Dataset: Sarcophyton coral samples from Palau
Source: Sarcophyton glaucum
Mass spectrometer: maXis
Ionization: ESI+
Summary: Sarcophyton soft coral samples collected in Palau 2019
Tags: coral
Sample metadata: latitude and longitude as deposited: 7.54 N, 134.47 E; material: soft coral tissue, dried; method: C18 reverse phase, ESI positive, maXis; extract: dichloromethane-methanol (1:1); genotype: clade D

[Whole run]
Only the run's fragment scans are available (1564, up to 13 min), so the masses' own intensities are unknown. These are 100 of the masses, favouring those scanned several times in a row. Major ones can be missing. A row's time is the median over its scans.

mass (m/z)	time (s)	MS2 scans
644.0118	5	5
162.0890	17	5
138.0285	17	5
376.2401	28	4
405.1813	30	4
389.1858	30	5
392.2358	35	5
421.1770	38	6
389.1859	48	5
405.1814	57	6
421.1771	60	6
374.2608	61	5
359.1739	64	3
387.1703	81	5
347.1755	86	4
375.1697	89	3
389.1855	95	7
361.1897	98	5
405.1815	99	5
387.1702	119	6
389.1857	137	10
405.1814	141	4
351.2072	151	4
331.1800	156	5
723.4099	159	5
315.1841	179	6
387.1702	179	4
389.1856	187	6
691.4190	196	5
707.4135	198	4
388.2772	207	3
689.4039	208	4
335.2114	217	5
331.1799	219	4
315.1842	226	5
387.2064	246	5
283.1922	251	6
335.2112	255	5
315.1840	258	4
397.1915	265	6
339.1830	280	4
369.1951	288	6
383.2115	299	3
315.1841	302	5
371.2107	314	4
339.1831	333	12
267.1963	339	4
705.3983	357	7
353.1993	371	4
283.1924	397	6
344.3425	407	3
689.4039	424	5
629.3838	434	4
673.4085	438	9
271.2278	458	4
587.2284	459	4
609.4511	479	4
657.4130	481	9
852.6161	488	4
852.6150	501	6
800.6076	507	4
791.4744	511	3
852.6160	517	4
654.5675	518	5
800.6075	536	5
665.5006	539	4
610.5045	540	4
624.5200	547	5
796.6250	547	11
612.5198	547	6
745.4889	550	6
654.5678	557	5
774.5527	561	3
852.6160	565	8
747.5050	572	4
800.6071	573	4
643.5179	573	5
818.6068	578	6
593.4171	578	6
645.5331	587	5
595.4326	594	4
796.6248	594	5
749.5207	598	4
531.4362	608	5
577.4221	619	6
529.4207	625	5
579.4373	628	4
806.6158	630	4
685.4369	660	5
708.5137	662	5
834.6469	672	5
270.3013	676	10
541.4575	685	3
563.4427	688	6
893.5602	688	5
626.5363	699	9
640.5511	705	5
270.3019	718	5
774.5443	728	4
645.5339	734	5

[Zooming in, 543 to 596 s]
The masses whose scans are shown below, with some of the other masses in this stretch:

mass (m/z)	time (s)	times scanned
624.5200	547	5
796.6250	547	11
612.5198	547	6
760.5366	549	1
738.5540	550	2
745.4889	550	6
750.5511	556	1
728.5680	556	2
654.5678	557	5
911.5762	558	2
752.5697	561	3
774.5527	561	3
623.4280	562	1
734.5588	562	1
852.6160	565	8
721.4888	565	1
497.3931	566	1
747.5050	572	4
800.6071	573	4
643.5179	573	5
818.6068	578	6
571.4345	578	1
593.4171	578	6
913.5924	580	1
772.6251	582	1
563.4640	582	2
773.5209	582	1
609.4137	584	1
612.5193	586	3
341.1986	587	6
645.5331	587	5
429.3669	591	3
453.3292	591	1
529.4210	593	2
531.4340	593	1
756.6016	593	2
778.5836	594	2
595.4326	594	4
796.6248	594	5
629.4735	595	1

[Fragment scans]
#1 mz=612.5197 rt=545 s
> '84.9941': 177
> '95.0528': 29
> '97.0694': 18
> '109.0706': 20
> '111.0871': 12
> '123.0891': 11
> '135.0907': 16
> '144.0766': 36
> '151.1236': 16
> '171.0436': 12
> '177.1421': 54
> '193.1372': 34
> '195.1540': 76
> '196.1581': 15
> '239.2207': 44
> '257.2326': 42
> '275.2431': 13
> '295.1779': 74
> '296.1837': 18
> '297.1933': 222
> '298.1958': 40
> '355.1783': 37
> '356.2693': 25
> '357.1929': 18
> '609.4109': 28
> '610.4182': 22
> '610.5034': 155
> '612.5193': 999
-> Small ions: 151.1236 C9H15N2+, 144.0766 C5H10N3O2+. No confident formula. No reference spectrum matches.

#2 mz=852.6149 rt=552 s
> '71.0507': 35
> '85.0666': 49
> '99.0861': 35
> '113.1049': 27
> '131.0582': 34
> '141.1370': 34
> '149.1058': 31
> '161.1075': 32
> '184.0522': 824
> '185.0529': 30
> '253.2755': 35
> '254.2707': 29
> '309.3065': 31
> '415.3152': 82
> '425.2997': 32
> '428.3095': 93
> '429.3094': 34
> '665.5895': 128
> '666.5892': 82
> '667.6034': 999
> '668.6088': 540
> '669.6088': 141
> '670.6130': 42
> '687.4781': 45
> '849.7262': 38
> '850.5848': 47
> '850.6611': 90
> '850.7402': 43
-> Best ion formula, uncertain: C48H87NO9P+. (p = 0.52).
Annotated peaks: 667.6034 C45H79O3+; 668.6088 C41H83NO3P+

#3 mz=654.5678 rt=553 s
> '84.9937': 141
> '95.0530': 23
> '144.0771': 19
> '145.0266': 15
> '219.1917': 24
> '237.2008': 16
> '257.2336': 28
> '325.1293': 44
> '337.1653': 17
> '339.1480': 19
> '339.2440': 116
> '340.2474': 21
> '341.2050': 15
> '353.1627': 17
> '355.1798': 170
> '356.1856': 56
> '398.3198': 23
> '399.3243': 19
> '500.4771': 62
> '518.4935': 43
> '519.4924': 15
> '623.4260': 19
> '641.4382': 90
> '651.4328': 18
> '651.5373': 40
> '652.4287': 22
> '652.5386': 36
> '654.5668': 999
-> Small ions: 144.0771 C5H10N3O2+. No confident formula. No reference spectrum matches.

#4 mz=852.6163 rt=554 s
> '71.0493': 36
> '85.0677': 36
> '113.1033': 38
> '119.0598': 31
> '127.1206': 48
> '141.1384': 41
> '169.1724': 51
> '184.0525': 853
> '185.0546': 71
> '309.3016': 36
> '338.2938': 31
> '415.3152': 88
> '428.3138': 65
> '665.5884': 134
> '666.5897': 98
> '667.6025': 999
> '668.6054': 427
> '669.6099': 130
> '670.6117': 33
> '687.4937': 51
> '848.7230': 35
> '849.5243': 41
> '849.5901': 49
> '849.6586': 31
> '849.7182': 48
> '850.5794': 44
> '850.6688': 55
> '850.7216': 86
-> Best ion formula, uncertain: C48H87NO9P+. (p = 0.52).
Annotated peaks: 428.3138 C20H47NO6P+; 665.5884 C45H77O3+; 667.6025 C45H79O3+; 687.4937 C38H72O8P+

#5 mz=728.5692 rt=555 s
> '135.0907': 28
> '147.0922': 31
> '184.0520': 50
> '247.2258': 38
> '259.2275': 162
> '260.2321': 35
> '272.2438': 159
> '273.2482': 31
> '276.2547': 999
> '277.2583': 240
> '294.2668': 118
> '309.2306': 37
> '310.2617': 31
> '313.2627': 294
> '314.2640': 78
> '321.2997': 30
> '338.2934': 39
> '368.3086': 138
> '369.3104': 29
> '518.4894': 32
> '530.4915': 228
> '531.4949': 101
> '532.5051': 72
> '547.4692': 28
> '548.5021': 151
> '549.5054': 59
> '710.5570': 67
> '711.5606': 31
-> Best ion formula, uncertain: C41H78NO9+.

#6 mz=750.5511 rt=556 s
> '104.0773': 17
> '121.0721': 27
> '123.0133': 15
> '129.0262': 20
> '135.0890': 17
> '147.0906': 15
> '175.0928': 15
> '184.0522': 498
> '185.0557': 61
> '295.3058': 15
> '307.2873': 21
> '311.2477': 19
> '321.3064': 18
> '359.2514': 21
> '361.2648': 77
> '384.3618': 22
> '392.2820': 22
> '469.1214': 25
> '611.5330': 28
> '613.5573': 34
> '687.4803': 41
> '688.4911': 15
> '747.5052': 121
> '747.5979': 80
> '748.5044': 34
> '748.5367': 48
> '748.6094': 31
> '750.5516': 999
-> Probably HexCer 35:2;O3, C41H77NO9, as [M+Na]+. Another ion of the same compound would help confirm this. (p = 0.74).
Annotated peaks: 184.0522 C12H8O2+•; 384.3618 C27H46N+; 750.5516 C41H77NNaO9+ (precursor)

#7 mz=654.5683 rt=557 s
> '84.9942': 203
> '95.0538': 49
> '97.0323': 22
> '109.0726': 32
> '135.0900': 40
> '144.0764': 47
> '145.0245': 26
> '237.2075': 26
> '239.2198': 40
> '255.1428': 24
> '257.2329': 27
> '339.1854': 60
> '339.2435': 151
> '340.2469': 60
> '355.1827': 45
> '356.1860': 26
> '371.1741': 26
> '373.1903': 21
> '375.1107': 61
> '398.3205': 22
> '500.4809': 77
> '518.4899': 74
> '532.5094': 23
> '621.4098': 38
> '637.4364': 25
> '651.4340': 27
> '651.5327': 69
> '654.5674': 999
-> Small ions: 144.0764 C5H10N3O2+. No confident formula. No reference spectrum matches.

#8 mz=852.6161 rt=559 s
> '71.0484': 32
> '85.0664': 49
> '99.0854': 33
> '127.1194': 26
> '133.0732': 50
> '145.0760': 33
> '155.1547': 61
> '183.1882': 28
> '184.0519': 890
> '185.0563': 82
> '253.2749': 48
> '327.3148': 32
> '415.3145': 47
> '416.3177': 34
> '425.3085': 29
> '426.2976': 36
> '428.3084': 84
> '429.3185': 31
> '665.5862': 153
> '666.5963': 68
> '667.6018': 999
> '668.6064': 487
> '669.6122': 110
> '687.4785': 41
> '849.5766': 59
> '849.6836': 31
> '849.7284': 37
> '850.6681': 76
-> Best ion formula, uncertain: C48H87NO9P+. (p = 0.52).
Annotated peaks: 666.5963 C41H81NO3P+; 667.6018 C45H79O3+

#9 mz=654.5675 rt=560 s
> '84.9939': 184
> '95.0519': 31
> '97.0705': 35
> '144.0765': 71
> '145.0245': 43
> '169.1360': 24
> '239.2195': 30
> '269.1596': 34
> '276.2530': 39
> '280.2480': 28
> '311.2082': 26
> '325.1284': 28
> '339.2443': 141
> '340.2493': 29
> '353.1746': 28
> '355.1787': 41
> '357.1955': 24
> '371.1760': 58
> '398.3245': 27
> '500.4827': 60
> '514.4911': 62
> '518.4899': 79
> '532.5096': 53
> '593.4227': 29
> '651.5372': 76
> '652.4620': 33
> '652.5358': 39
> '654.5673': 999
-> Small ions: 144.0765 C5H10N3O2+. No confident formula. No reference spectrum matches.

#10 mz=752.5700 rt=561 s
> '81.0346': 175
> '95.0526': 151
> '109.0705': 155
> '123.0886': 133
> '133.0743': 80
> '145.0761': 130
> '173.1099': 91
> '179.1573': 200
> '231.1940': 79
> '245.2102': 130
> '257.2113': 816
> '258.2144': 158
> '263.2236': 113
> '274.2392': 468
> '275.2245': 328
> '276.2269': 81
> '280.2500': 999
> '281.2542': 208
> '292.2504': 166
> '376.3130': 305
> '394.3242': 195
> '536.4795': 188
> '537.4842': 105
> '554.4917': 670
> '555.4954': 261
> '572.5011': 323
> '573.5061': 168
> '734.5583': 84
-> Small ions: 145.0761 C9H9N2+. No confident formula. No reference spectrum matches.

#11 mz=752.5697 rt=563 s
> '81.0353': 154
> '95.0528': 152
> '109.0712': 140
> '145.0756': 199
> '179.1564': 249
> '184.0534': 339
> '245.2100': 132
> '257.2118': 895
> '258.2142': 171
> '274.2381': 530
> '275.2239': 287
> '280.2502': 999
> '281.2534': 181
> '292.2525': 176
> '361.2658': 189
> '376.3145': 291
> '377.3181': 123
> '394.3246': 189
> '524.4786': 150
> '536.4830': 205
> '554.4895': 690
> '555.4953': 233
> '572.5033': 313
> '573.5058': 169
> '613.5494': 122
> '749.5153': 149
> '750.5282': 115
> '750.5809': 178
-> Mass differences fit C6H12O6 to 572.5033. Small ions: 145.0756 C9H9N2+. No confident formula. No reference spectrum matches.

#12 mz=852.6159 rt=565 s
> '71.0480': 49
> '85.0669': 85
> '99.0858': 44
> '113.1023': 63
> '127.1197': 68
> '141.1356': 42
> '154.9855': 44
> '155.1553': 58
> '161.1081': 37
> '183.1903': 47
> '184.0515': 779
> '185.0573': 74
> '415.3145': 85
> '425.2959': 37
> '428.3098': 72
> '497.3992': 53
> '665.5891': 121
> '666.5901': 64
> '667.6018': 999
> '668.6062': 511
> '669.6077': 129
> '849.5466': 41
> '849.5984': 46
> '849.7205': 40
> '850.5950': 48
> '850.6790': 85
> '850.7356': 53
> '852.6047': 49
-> Best ion formula, uncertain: C48H87NO9P+. (p = 0.52).
Annotated peaks: 497.3992 C33H53O3+; 665.5891 C45H77O3+; 667.6018 C45H79O3+; 852.6047 C48H87NO9P+ (precursor)

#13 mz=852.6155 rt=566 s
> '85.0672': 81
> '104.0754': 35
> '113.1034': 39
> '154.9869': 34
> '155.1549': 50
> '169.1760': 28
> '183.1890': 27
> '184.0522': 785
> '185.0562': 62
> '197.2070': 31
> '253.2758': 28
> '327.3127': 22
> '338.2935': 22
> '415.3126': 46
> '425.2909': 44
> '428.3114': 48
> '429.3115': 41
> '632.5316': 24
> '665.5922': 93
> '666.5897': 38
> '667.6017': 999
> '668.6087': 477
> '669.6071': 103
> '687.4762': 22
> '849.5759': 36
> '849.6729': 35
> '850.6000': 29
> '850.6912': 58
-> Best ion formula, uncertain: C48H87NO9P+. (p = 0.52).
Annotated peaks: 425.2909 C24H41O6+; 429.3115 C24H46O4P+; 667.6017 C45H79O3+; 668.6087 C41H83NO3P+

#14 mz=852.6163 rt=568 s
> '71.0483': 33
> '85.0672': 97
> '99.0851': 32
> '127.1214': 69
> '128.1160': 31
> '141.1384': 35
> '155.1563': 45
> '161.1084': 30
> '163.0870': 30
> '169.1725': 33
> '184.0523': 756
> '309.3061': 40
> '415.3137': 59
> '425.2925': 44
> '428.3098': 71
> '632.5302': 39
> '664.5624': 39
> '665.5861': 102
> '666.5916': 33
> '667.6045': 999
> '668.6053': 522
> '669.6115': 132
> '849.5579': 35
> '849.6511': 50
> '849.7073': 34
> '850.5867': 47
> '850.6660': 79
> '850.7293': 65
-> Best ion formula, uncertain: C48H87NO9P+. (p = 0.52).
Annotated peaks: 667.6045 C45H79O3+

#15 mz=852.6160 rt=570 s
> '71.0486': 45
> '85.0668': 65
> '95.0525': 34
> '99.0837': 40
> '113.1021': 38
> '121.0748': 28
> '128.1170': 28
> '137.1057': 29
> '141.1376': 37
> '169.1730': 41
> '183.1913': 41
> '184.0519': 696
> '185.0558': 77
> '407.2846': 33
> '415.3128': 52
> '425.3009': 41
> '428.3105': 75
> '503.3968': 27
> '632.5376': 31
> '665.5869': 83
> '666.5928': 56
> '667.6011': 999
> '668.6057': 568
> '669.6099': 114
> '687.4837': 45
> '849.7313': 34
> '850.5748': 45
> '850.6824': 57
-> Best ion formula, uncertain: C48H87NO9P+. (p = 0.52).
Annotated peaks: 71.0486 C4H7O+; 666.5928 C41H81NO3P+; 667.6011 C45H79O3+

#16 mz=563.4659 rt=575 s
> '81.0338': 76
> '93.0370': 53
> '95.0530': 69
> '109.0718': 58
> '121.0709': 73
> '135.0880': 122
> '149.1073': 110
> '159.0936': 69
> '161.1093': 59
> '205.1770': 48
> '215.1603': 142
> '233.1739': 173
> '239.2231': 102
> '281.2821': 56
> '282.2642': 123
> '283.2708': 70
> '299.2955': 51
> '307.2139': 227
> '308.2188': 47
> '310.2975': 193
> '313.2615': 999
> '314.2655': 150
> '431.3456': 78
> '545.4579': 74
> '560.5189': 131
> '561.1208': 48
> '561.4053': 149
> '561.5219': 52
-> Small ions: 149.1073 C9H13N2+, 81.0338 C5H5O+. No confident formula. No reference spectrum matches.

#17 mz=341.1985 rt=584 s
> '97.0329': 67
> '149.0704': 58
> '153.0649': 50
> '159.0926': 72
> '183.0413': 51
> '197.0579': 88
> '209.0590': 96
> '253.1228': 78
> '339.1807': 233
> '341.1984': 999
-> Tentative formulas, best first: C19H25N4O2+, score 0.23. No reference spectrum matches.

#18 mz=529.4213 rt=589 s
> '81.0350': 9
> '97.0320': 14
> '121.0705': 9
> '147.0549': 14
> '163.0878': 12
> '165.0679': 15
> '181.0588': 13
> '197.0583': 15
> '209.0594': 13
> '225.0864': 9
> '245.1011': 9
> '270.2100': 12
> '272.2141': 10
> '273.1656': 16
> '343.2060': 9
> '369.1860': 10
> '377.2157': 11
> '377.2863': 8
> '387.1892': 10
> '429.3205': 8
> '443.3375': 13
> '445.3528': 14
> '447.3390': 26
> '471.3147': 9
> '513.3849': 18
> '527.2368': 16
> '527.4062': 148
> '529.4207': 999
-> Tentative formulas, best first: C29H57N2O6+, score 0.13. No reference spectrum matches.

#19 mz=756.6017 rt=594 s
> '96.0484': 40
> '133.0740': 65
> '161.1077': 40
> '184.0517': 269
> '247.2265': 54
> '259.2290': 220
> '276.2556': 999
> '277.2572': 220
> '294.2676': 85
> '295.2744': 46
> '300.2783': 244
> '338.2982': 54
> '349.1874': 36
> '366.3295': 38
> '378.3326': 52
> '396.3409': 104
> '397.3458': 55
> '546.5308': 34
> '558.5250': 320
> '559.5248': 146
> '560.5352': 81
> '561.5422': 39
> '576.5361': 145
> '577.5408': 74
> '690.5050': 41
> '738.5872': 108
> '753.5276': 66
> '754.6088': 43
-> Best ion formula, uncertain: C43H82NO9+. A better scan would help confirm this.

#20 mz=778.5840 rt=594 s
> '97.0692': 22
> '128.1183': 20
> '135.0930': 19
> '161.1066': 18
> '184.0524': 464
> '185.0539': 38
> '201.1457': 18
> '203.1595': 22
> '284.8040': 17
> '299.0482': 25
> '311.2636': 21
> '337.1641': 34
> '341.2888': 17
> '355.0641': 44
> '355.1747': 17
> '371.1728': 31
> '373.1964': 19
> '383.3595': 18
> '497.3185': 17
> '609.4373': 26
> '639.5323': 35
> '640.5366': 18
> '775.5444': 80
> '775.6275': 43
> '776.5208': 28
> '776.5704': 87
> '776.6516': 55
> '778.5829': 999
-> Best ion formula, uncertain: C43H81NNaO9+. Another ion of the same compound would help confirm this. (p = 0.70).
Annotated peaks: 184.0524 C12H8O2+•; 337.1641 C18H25O6+; 609.4373 C35H61O8+; 778.5829 C43H81NNaO9+ (precursor)

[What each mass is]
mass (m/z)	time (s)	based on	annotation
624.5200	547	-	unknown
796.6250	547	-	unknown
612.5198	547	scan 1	unknown
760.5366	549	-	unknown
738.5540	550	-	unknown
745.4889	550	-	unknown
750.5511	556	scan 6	likely HexCer 35:2;O3, C41H77NO9 [M+Na]+
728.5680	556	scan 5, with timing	probably [M+H]+ of the molecule that gives 750.5511 (likely HexCer 35:2;O3)
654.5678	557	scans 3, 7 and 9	unknown
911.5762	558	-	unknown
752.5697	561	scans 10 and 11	unknown
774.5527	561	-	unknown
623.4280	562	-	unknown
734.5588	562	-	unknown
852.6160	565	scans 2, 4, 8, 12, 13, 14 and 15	tentatively C48H87NO9P+
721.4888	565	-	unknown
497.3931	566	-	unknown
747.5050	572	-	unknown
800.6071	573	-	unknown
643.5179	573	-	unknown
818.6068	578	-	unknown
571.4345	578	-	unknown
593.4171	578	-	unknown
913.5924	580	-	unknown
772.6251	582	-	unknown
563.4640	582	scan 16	unknown
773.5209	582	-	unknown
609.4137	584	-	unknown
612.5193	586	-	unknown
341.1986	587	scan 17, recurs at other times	unknown (perhaps background, or a peak's tail)
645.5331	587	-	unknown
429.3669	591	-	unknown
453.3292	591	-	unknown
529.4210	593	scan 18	unknown
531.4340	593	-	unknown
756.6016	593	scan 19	tentatively C43H82NO9+
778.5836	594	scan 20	tentatively C43H81NNaO9+
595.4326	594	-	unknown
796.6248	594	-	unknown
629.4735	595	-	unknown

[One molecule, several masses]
- At 556 s, 2 masses probably come from one molecule, likely HexCer 35:2;O3 (C41H77NO9): 750.5511 [M+Na]+ and 728.5680 [M+H]+.